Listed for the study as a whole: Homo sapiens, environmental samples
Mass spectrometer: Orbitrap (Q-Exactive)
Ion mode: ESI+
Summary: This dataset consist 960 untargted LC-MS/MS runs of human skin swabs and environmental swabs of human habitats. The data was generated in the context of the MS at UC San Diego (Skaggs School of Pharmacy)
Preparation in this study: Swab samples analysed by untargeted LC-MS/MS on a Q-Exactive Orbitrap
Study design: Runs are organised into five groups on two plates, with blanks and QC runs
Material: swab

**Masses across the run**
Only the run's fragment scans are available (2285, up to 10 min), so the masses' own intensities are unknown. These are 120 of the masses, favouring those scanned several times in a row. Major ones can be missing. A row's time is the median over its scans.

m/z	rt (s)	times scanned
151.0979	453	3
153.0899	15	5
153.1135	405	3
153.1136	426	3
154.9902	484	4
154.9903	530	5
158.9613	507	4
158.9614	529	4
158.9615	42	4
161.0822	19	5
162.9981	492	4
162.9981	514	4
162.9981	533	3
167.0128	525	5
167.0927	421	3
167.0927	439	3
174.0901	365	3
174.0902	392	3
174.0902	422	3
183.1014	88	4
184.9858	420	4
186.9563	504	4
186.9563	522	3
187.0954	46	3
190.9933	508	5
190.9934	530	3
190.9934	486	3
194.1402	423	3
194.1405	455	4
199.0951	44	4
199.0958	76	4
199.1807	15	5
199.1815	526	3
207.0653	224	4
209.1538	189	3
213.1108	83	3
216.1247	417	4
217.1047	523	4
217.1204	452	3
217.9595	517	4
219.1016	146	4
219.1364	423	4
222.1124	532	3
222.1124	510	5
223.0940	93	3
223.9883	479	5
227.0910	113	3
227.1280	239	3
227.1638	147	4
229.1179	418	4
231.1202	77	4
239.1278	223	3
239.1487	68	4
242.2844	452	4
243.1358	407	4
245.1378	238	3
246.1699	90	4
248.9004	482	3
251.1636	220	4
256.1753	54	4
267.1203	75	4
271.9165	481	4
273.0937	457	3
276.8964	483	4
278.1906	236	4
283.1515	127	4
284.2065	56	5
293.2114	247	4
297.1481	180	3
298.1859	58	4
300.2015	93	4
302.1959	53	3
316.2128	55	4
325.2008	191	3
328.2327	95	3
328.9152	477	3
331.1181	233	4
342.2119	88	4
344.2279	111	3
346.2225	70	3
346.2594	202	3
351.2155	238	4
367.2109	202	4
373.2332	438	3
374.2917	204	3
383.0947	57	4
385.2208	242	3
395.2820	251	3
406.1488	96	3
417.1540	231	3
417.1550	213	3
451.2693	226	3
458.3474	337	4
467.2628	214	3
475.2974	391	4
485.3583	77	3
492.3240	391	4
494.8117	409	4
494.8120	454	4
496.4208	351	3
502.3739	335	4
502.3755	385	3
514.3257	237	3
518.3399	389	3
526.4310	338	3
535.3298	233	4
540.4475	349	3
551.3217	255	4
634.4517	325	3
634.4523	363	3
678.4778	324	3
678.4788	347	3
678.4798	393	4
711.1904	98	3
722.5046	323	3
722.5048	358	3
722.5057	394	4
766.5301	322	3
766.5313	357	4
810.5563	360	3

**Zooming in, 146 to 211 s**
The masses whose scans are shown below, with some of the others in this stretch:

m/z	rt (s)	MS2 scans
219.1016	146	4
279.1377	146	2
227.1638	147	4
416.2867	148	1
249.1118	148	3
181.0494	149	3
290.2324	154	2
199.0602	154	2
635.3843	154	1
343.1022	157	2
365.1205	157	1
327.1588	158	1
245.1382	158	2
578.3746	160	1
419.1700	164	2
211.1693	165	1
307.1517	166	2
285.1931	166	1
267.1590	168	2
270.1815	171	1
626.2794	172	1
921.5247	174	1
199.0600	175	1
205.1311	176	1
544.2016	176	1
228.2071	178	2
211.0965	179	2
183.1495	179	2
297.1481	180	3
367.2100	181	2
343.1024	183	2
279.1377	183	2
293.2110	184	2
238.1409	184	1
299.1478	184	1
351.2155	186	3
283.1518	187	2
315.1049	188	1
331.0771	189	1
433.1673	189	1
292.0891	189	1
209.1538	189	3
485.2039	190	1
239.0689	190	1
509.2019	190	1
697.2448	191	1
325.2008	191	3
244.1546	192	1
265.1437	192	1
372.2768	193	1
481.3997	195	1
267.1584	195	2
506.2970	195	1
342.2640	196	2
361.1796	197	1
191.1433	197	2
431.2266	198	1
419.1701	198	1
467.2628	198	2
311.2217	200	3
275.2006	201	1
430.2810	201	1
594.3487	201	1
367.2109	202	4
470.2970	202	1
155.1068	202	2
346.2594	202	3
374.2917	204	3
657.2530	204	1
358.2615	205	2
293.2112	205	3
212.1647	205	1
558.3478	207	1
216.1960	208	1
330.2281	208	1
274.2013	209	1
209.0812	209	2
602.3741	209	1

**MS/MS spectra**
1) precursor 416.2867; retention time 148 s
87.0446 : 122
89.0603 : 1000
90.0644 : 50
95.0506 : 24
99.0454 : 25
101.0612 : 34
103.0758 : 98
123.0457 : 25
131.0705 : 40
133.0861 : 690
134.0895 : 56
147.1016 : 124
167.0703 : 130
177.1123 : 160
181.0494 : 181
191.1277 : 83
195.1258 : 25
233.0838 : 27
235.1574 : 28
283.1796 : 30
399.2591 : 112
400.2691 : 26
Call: C18H42NO9+; most likely C18H38O9 as [M+NH4]+. No structure assigned. Class: Organooxygen compounds.
Peak assignments: 87.0446 C4H7O2+; 89.0603 C4H9O2+; 103.0758 C5H11O2+; 131.0705 C6H11O3+; 147.1016 C7H15O3+; 167.0703 C9H11O3+; 177.1123 C8H17O4+; 181.0494 C9H9O4+; 191.1277 C9H19O4+; 399.2591 C18H39O9+ (loss of NH3)

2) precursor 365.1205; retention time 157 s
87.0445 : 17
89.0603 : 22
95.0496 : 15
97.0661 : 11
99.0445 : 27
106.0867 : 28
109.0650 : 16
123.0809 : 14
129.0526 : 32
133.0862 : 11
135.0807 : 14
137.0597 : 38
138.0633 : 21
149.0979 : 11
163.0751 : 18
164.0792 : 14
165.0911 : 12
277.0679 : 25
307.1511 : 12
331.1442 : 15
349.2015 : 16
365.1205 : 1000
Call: C16H22NaO8+; most likely C16H22O8 as [M+Na]+. No structure assigned.

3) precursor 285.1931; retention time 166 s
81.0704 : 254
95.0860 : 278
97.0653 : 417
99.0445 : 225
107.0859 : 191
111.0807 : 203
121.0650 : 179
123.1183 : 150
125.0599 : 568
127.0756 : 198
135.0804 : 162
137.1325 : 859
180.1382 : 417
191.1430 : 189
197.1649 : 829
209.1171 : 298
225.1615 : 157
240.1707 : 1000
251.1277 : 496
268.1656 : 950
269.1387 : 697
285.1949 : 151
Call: Candidate ion formulas, none certain: C13H25N4O3+, score 0.63. Top candidate: [M+H]+ of C13H24N4O3. Under C13H25N4O3+: assigned ions: 268.1656 C13H22N3O3+, 240.1707 C12H22N3O2+, 197.1649 C11H21N2O+, 180.1382 C11H18NO+, 137.1325 C10H17+, 127.0756 C7H11O2+, 125.0599 C7H9O2+, 121.0650 C8H9O+, 111.0807 C7H11O+, 107.0859 C8H11+, 99.0445 C5H7O2+, 97.0653 C6H9O+, 95.0860 C7H11+, 81.0704 C6H9+. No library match.

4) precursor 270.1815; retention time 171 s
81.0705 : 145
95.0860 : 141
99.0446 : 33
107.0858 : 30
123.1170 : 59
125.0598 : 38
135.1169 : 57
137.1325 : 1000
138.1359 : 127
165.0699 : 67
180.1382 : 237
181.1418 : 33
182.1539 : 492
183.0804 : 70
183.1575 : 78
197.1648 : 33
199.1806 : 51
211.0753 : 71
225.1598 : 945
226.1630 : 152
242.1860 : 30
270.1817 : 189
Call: Losses from the precursor: CH3NO to 225.1598. By mass alone: 137.1325 C10H17+, 135.1169 C10H15+, 123.1170 C9H15+, 95.0860 C7H11+, 81.0705 C6H9+. Candidate ion formulas, none certain: C13H24N3O3+, score 0.20. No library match.

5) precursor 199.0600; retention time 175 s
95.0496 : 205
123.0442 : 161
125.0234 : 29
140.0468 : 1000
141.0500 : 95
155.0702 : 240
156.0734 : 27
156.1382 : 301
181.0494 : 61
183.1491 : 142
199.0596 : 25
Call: Tentatively Syringic acid, COc1cc(C(=O)O)cc(OC)c1O (C9H10O5, [M+H]+). Class: Benzene and substituted derivatives.
Structure candidates for C9H10O5 [M+H]+, most likely first: Syringic acid, COc1cc(C(=O)O)cc(OC)c1O (0.68); none of these (0.32)
Peak assignments: 95.0496 C6H7O+ (loss of C3H4O4); 123.0442 C7H7O2+ (loss of C2H4O3); 140.0468 C7H8O3+•; 155.0702 C8H11O3+ (loss of CO2); 181.0494 C9H9O4+ (loss of H2O); 199.0596 C9H11O5+ precursor

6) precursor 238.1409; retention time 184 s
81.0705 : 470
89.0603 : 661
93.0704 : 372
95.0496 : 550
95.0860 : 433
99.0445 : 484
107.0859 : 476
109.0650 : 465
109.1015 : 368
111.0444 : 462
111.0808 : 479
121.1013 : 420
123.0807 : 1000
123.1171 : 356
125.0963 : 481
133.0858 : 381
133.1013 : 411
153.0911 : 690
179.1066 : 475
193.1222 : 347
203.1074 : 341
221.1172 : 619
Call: By mass alone: 123.1171 C9H15+, 111.0808 C7H11O+, 109.1015 C8H13+, 99.0445 C5H7O2+, 95.0860 C7H11+, 89.0603 C4H9O2+, 81.0705 C6H9+. Commonly read as 89.0603 (polyethylene glycol unit), though other structures fit. Candidate ion formulas, none certain: C11H21NNaO3+, score 0.21. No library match.

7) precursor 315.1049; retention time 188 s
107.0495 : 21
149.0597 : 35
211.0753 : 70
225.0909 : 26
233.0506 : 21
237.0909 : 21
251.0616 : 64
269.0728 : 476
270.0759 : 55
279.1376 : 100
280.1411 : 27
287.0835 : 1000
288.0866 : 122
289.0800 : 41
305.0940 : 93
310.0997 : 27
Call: Reads as metal adduct ion.

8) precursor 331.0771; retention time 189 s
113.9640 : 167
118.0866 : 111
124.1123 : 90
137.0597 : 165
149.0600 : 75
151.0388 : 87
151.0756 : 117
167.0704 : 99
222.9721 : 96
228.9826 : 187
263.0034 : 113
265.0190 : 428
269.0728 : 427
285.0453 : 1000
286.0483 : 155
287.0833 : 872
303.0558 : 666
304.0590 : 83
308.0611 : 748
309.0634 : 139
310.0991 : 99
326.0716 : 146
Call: By mass alone: 124.1123 C8H14N+, 118.0866 C5H12NO2+. No confident formula. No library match.

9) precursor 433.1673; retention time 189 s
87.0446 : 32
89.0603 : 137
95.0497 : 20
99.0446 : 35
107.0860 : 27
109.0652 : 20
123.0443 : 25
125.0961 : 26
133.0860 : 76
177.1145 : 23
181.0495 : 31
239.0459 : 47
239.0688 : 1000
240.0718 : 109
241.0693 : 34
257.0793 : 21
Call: By mass alone: 89.0603 C4H9O2+. No confident formula. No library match.

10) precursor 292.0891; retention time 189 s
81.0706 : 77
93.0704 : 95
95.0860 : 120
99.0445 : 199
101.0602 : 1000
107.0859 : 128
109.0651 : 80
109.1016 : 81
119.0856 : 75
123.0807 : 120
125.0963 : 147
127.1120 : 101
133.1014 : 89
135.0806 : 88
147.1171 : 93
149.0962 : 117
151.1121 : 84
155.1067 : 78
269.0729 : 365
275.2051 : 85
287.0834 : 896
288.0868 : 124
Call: By mass alone: 109.0651 C7H9O+, 101.0602 C5H9O2+, 99.0445 C5H7O2+, 81.0706 C6H9+. No confident formula. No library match.

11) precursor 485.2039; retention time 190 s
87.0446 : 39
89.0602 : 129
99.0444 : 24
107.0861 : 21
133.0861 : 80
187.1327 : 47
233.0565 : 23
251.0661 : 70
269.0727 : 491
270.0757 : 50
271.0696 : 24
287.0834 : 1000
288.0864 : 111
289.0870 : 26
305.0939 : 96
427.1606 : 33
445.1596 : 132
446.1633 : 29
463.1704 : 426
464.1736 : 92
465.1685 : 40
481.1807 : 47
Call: By mass alone: 89.0602 C4H9O2+. No confident formula. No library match.

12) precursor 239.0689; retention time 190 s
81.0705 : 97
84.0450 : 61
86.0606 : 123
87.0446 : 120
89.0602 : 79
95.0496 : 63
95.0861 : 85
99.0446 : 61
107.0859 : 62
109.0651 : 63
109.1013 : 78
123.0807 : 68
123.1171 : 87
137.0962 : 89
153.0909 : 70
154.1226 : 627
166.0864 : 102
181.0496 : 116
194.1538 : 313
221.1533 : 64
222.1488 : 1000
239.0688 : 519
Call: By mass alone: 109.0651 C7H9O+, 99.0446 C5H7O2+, 95.0861 C7H11+, 95.0496 C6H7O+, 89.0602 C4H9O2+, 87.0446 C4H7O2+, 86.0606 C4H8NO+, 84.0450 C4H6NO+, 81.0705 C6H9+. No confident formula. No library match.

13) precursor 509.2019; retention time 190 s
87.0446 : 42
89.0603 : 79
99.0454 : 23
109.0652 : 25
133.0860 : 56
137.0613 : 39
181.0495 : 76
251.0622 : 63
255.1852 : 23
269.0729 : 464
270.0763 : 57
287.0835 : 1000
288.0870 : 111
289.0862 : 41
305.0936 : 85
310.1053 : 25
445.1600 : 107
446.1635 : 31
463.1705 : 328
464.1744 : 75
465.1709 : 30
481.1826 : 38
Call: By mass alone: 89.0603 C4H9O2+. No confident formula. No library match.

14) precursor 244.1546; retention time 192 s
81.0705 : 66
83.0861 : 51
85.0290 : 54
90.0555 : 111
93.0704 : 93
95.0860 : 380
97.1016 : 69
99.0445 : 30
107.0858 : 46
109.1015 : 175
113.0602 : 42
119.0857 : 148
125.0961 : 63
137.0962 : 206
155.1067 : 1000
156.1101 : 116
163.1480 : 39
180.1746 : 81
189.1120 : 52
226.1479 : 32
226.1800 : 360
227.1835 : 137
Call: Composition C12H22NO4+; not identified further. A better scan would help confirm this.
Peak assignments: 81.0705 C6H9+ (loss of C6H13NO4); 83.0861 C6H11+ (loss of C6H11NO4); 85.0290 C4H5O2+ (loss of C8H17NO2); 90.0555 C3H8NO2+ (loss of C9H14O2); 93.0704 C7H9+ (loss of C5H13NO4); 95.0860 C7H11+ (loss of C5H11NO4); 97.1016 C7H13+ (loss of C5H9NO4); 107.0858 C8H11+ (loss of C4H11NO4); 109.1015 C8H13+ (loss of C4H9NO4); 113.0602 C6H9O2+ (loss of C6H13NO2); 119.0857 C9H11+; 137.0962 C9H13O+ (loss of C3H9NO3); 155.1067 C9H15O2+ (loss of C3H7NO2); 189.1120 C9H17O4+ (loss of C3H5N)

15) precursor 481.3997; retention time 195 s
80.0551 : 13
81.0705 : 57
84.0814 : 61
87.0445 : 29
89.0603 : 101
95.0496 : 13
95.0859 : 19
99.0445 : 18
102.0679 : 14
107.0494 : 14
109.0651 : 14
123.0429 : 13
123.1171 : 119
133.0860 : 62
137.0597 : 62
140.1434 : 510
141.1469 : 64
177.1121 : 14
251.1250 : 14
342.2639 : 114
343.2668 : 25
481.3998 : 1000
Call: C28H53N2O4+; most likely C28H52N2O4 as [M+H]+. No structure assigned. Class: Fatty Acyls.
Structure candidates for C28H52N2O4 [M+H]+, most likely first: Bis(2,2,6,6-tetramethyl-4-piperidyl)sebacate, CC1(C)CC(OC(=O)CCCCCCCCC(=O)OC2CC(C)(C)NC(C)(C)C2)CC(C)(C)N1 (0.16); CC1(C)CC(OC(=O)C(CCCCCCCC(=O)O)C2CC(C)(C)NC(C)(C)C2)CC(C)(C)N1 (0.04); bis(2,2,4,6-tetramethylpiperidin-4-yl) decanedioate, CC1CC(C)(OC(=O)CCCCCCCCC(=O)OC2(C)CC(C)NC(C)(C)C2)CC(C)(C)N1 (0.03); bis(2,2,6,6-tetramethylpiperidin-3-yl) decanedioate, CC1(C)CCC(OC(=O)CCCCCCCCC(=O)OC2CCC(C)(C)NC2(C)C)C(C)(C)N1 (0.03); none of these (0.74)
Peak assignments: 81.0705 C6H9+; 84.0814 C5H10N+; 87.0445 C4H7O2+; 123.1171 C9H15+; 137.0597 C8H9O2+; 140.1434 C9H18N+; 342.2639 C19H36NO4+ (loss of C9H17N); 481.3998 C28H53N2O4+ precursor

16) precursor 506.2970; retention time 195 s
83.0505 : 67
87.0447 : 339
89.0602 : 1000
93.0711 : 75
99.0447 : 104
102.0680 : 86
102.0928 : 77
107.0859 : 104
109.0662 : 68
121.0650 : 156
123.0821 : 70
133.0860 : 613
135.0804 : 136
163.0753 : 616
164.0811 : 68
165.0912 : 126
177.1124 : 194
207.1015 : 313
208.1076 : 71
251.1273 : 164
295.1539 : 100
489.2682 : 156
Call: [M+NH4]+ of C24H40O10; a weak lead is CC(=O)c1ccc(OCCOCCOCCOCCOCCOCCOCCOCCO)cc1 or something close to it.
Structure candidates for C24H40O10 [M+NH4]+, most likely first: CC(=O)c1ccc(OCCOCCOCCOCCOCCOCCOCCOCCO)cc1 (0.31); none of these (0.69)
Peak assignments: 87.0447 C4H7O2+; 89.0602 C4H9O2+; 99.0447 C5H7O2+; 107.0859 C8H11+; 121.0650 C8H9O+; 163.0753 C10H11O2+; 165.0912 C10H13O2+; 177.1124 C8H17O4+; 207.1015 C12H15O3+; 251.1273 C14H19O4+; 489.2682 C24H41O10+ (loss of NH3)

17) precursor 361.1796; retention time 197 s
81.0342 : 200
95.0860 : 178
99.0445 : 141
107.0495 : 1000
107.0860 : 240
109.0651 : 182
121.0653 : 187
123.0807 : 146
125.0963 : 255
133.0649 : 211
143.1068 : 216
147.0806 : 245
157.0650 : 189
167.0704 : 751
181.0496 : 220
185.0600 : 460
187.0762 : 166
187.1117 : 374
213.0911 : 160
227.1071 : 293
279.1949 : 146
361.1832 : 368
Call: Best ion formula, uncertain: C24H25O3+. Another ion of the same compound would help confirm this.
Peak assignments: 81.0342 C5H5O+; 95.0860 C7H11+; 99.0445 C5H7O2+; 107.0495 C7H7O+; 107.0860 C8H11+; 109.0651 C7H9O+; 121.0653 C8H9O+; 133.0649 C9H9O+; 143.1068 C8H15O2+; 147.0806 C10H11O+; 157.0650 C11H9O+; 167.0704 C9H11O3+ (loss of C15H14); 185.0600 C12H9O2+ (loss of C12H16O); 187.0762 C12H11O2+ (loss of C12H14O); 187.1117 C13H15O+ (loss of C11H10O2); 213.0911 C14H13O2+ (loss of C10H12O); 227.1071 C15H15O2+ (loss of C9H10O); 361.1832 C24H25O3+ precursor

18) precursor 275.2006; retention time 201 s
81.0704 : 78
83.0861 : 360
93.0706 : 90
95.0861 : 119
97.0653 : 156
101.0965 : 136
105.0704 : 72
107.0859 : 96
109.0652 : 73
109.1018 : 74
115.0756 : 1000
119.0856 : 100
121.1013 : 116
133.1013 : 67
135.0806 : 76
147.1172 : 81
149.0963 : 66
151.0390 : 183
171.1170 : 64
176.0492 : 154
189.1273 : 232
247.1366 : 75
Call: Composition C18H27O2+; not identified further.
Peak assignments: 81.0704 C6H9+ (loss of C12H18O2); 83.0861 C6H11+ (loss of C12H16O2); 93.0706 C7H9+ (loss of C11H18O2); 95.0861 C7H11+ (loss of C11H16O2); 97.0653 C6H9O+ (loss of C12H18O); 101.0965 C6H13O+ (loss of C12H14O); 105.0704 C8H9+ (loss of C10H18O2); 107.0859 C8H11+ (loss of C10H16O2); 109.0652 C7H9O+ (loss of C11H18O); 109.1018 C8H13+ (loss of C10H14O2); 115.0756 C6H11O2+ (loss of C12H16); 119.0856 C9H11+ (loss of C9H16O2); 121.1013 C9H13+ (loss of C9H14O2); 147.1172 C11H15+ (loss of C7H12O2); 149.0963 C10H13O+ (loss of C8H14O); 171.1170 C13H15+ (loss of C5H12O2); 189.1273 C13H17O+ (loss of C5H10O)

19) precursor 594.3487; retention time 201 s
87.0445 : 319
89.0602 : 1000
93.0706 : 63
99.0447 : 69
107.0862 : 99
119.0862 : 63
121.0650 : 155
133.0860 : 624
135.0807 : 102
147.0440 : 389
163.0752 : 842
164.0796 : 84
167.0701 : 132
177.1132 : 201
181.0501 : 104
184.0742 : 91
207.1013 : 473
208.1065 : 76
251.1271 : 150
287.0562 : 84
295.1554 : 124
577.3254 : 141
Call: By mass alone: 121.0650 C8H9O+, 119.0862 C9H11+, 107.0862 C8H11+, 99.0447 C5H7O2+, 93.0706 C7H9+, 89.0602 C4H9O2+, 87.0445 C4H7O2+. Commonly read as 89.0602 (polyethylene glycol unit), though other structures fit. No confident formula. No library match.

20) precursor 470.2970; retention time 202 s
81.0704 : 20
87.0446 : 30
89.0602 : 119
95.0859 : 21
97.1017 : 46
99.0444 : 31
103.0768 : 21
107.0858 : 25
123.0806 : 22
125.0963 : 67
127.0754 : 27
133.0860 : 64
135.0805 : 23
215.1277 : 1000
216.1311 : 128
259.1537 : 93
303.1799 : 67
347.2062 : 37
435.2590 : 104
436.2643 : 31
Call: C21H44NO10+; most likely C21H40O10 as [M+NH4]+. No structure assigned.
Structure candidates for C21H40O10 [M+NH4]+, most likely first: O=C(O)CCCCCCCC(=O)OCCOCCOCCOCCOCCOCCO (in silico) (0.19); none of these (0.81)
Peak assignments: 89.0602 C4H9O2+; 97.1017 C7H13+; 215.1277 C11H19O4+; 435.2590 C21H39O9+ (loss of H2O + NH3)

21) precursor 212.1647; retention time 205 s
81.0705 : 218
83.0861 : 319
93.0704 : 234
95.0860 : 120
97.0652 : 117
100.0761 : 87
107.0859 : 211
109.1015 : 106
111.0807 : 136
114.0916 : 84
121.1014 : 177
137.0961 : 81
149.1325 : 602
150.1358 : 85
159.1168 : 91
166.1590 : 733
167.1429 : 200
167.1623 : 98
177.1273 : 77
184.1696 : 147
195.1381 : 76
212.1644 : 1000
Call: Composition C12H22NO2+; not identified further.
Peak assignments: 81.0705 C6H9+ (loss of C6H13NO2); 83.0861 C6H11+ (loss of C6H11NO2); 93.0704 C7H9+ (loss of C5H13NO2); 95.0860 C7H11+ (loss of C5H11NO2); 97.0652 C6H9O+ (loss of C6H13NO); 100.0761 C5H10NO+ (loss of C7H12O); 107.0859 C8H11+ (loss of C4H11NO2); 109.1015 C8H13+ (loss of C4H9NO2); 111.0807 C7H11O+ (loss of C5H11NO); 114.0916 C6H12NO+ (loss of C6H10O); 121.1014 C9H13+ (loss of C3H9NO2); 137.0961 C9H13O+ (loss of C3H9NO); 149.1325 C11H17+ (loss of CH5NO2); 159.1168 C12H15+ (loss of 2 H2O + NH3); 166.1590 C11H20N+ (loss of CH2O2); 167.1429 C11H19O+ (loss of CH3NO); 177.1273 C12H17O+ (loss of H2O + NH3); 184.1696 C11H22NO+ (loss of CO); 195.1381 C12H19O2+ (loss of NH3); 212.1644 C12H22NO2+ precursor

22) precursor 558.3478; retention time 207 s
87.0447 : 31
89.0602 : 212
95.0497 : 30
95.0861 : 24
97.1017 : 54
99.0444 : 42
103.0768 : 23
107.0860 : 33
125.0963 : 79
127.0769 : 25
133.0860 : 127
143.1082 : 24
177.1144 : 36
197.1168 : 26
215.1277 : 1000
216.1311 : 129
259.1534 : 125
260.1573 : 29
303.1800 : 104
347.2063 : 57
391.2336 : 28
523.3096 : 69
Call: C25H52NO12+; most likely C25H48O12 as [M+NH4]+. No structure assigned.
Structure candidates for C25H48O12 [M+NH4]+, most likely first: O=C(O)CCCCCCCC(=O)OCCOCCOCCOCCOCCOCCOCCOCCO (in silico) (0.09); O=C(CCCCCCCC(=O)OCCOCCOCCOCCO)OCCOCCOCCOCCO (in silico) (0.04); none of these (0.87)
Peak assignments: 89.0602 C4H9O2+; 97.1017 C7H13+; 99.0444 C5H7O2+; 215.1277 C11H19O4+; 259.1534 C13H23O5+; 303.1800 C15H27O6+; 523.3096 C25H47O11+ (loss of H2O + NH3)

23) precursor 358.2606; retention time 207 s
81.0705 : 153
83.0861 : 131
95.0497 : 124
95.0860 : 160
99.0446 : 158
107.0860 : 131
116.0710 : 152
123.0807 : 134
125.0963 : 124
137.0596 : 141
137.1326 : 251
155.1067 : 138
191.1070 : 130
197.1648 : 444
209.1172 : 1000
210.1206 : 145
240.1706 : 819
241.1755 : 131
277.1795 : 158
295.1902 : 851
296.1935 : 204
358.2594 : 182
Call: Best ion formula, uncertain: C19H36NO5+. A better scan would help confirm this.
Peak assignments: 81.0705 C6H9+; 83.0861 C6H11+; 95.0497 C6H7O+; 95.0860 C7H11+; 99.0446 C5H7O2+; 107.0860 C8H11+; 137.0596 C8H9O2+; 137.1326 C10H17+; 155.1067 C9H15O2+; 191.1070 C12H15O2+; 277.1795 C17H25O3+; 295.1902 C17H27O4+; 358.2594 C19H36NO5+ precursor

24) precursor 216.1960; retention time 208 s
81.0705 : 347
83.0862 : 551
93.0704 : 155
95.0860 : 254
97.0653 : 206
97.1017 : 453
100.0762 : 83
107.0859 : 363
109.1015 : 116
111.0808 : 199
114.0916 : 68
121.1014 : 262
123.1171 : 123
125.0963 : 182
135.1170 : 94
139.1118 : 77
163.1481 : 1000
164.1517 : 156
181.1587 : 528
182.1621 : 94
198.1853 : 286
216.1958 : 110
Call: Composition C12H26NO2+; not identified further.
Peak assignments: 81.0705 C6H9+; 83.0862 C6H11+ (loss of C6H15NO2); 93.0704 C7H9+; 95.0860 C7H11+; 97.0653 C6H9O+; 97.1017 C7H13+ (loss of C5H13NO2); 100.0762 C5H10NO+ (loss of C7H16O); 107.0859 C8H11+; 109.1015 C8H13+; 111.0808 C7H11O+; 114.0916 C6H12NO+ (loss of C6H14O); 121.1014 C9H13+; 123.1171 C9H15+; 135.1170 C10H15+; 139.1118 C9H15O+; 163.1481 C12H19+ (loss of 2 H2O + NH3); 181.1587 C12H21O+ (loss of H2O + NH3); 198.1853 C12H24NO+ (loss of H2O); 216.1958 C12H26NO2+ precursor

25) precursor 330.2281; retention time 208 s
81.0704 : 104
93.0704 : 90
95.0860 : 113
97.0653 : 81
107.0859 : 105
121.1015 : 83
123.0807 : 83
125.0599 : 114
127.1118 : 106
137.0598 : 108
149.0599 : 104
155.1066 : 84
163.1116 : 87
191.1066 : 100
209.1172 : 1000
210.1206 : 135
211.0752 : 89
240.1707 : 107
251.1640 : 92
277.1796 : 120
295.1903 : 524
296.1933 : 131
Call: C17H32NO5+; most likely C17H28O5 as [M+NH4]+. No structure assigned.
Peak assignments: 81.0704 C6H9+; 93.0704 C7H9+; 95.0860 C7H11+; 97.0653 C6H9O+; 107.0859 C8H11+; 121.1015 C9H13+; 125.0599 C7H9O2+; 127.1118 C8H15O+; 137.0598 C8H9O2+; 149.0599 C9H9O2+; 155.1066 C9H15O2+ (loss of C8H17NO3); 163.1116 C11H15O+; 251.1640 C15H23O3+; 277.1796 C17H25O3+ (loss of 2 H2O + NH3); 295.1903 C17H27O4+ (loss of H2O + NH3)

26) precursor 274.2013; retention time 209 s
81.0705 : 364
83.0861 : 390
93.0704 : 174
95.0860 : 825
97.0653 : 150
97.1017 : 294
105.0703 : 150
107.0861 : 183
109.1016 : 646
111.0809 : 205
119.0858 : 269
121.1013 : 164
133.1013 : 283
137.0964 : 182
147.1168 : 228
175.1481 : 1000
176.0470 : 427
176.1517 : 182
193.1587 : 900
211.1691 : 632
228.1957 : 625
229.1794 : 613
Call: Composition C14H28NO4+; not identified further.
Peak assignments: 81.0705 C6H9+ (loss of C8H19NO4); 83.0861 C6H11+ (loss of C8H17NO4); 93.0704 C7H9+; 95.0860 C7H11+ (loss of C7H17NO4); 97.0653 C6H9O+ (loss of C8H19NO3); 97.1017 C7H13+ (loss of C7H15NO4); 105.0703 C8H9+; 107.0861 C8H11+; 109.1016 C8H13+ (loss of C6H15NO4); 111.0809 C7H11O+ (loss of C7H17NO3); 119.0858 C9H11+; 121.1013 C9H13+; 137.0964 C9H13O+; 147.1168 C11H15+; 175.1481 C13H19+; 193.1587 C13H21O+; 211.1691 C13H23O2+ (loss of CH5NO2); 228.1957 C13H26NO2+ (loss of CH2O2); 229.1794 C13H25O3+ (loss of CH3NO)

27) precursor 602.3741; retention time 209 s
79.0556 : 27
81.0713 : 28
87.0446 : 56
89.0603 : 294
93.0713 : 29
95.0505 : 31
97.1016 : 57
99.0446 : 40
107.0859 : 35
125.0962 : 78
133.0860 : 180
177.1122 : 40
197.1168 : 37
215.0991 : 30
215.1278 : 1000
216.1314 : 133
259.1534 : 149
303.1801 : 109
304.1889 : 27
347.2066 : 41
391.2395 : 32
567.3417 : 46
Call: C27H56NO13+; most likely C27H52O13 as [M+NH4]+. No structure assigned.
Structure candidates for C27H52O13 [M+NH4]+, most likely first: O=C(O)CCCCCCCC(=O)OCCOCCOCCOCCOCCOCCOCCOCCOCCO (in silico) (0.15); O=C(CCCCCCCC(=O)OCCOCCOCCOCCOCCO)OCCOCCOCCOCCO (in silico) (0.07); none of these (0.78)
Peak assignments: 87.0446 C4H7O2+; 89.0603 C4H9O2+; 97.1016 C7H13+; 99.0446 C5H7O2+; 215.1278 C11H19O4+; 259.1534 C13H23O5+; 303.1801 C15H27O6+

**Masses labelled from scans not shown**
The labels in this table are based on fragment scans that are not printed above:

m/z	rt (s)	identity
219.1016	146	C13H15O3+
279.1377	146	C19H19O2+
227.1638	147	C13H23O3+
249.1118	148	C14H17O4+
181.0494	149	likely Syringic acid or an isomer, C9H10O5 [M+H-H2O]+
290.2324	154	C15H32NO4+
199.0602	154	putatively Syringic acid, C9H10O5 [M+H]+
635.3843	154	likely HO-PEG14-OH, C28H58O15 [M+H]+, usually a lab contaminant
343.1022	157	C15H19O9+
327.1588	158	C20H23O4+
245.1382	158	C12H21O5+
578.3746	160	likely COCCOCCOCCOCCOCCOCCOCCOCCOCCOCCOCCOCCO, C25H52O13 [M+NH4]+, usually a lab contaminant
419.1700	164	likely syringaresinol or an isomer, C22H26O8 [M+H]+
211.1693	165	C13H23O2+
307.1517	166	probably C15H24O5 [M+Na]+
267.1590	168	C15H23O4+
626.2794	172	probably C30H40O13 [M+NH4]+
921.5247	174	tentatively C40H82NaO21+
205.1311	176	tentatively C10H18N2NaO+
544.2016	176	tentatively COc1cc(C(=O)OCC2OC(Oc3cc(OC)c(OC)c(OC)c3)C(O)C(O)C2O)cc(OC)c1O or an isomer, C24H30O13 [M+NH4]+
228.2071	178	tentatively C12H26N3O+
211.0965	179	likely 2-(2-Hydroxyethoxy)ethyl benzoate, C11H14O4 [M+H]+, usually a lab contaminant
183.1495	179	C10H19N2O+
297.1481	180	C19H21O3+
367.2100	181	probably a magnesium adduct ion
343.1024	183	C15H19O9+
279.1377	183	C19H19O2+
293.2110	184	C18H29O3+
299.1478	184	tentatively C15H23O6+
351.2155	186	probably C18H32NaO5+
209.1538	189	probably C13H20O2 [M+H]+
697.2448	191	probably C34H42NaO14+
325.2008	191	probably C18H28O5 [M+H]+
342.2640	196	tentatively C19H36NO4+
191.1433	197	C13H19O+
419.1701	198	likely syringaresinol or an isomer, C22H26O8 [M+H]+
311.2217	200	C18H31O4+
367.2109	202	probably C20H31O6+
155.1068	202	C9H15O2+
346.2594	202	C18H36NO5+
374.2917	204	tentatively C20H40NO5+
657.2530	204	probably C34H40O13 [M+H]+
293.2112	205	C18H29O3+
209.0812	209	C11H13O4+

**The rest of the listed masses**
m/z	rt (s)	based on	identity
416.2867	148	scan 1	probably C18H38O9 [M+NH4]+
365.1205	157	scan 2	probably C16H22O8 [M+Na]+
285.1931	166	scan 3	unlabelled
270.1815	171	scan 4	unlabelled
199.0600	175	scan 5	tentatively Syringic acid, C9H10O5 [M+H]+
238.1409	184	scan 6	unlabelled
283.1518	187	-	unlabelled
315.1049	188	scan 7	probably a metal adduct ion
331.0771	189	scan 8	unlabelled
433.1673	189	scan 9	unlabelled
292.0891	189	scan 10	unlabelled
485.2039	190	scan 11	unlabelled
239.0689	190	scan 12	unlabelled
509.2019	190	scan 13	unlabelled
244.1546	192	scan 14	probably C12H22NO4+
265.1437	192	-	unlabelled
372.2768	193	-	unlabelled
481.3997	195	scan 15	probably C28H52N2O4 [M+H]+
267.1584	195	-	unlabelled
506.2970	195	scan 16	tentatively CC(=O)c1ccc(OCCOCCOCCOCCOCCOCCOCCOCCO)cc1 or an isomer, C24H40O10 [M+NH4]+, usually a lab contaminant
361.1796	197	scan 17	tentatively C24H25O3+
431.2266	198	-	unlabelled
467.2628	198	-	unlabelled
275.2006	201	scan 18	C18H27O2+
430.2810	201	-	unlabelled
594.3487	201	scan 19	unlabelled
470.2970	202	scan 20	probably C21H40O10 [M+NH4]+
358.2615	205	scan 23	tentatively C19H36NO5+
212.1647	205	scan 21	C12H22NO2+
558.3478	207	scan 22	probably C25H48O12 [M+NH4]+
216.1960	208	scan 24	C12H26NO2+
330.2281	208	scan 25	probably C17H28O5 [M+NH4]+
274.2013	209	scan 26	C14H28NO4+
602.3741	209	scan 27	probably C27H52O13 [M+NH4]+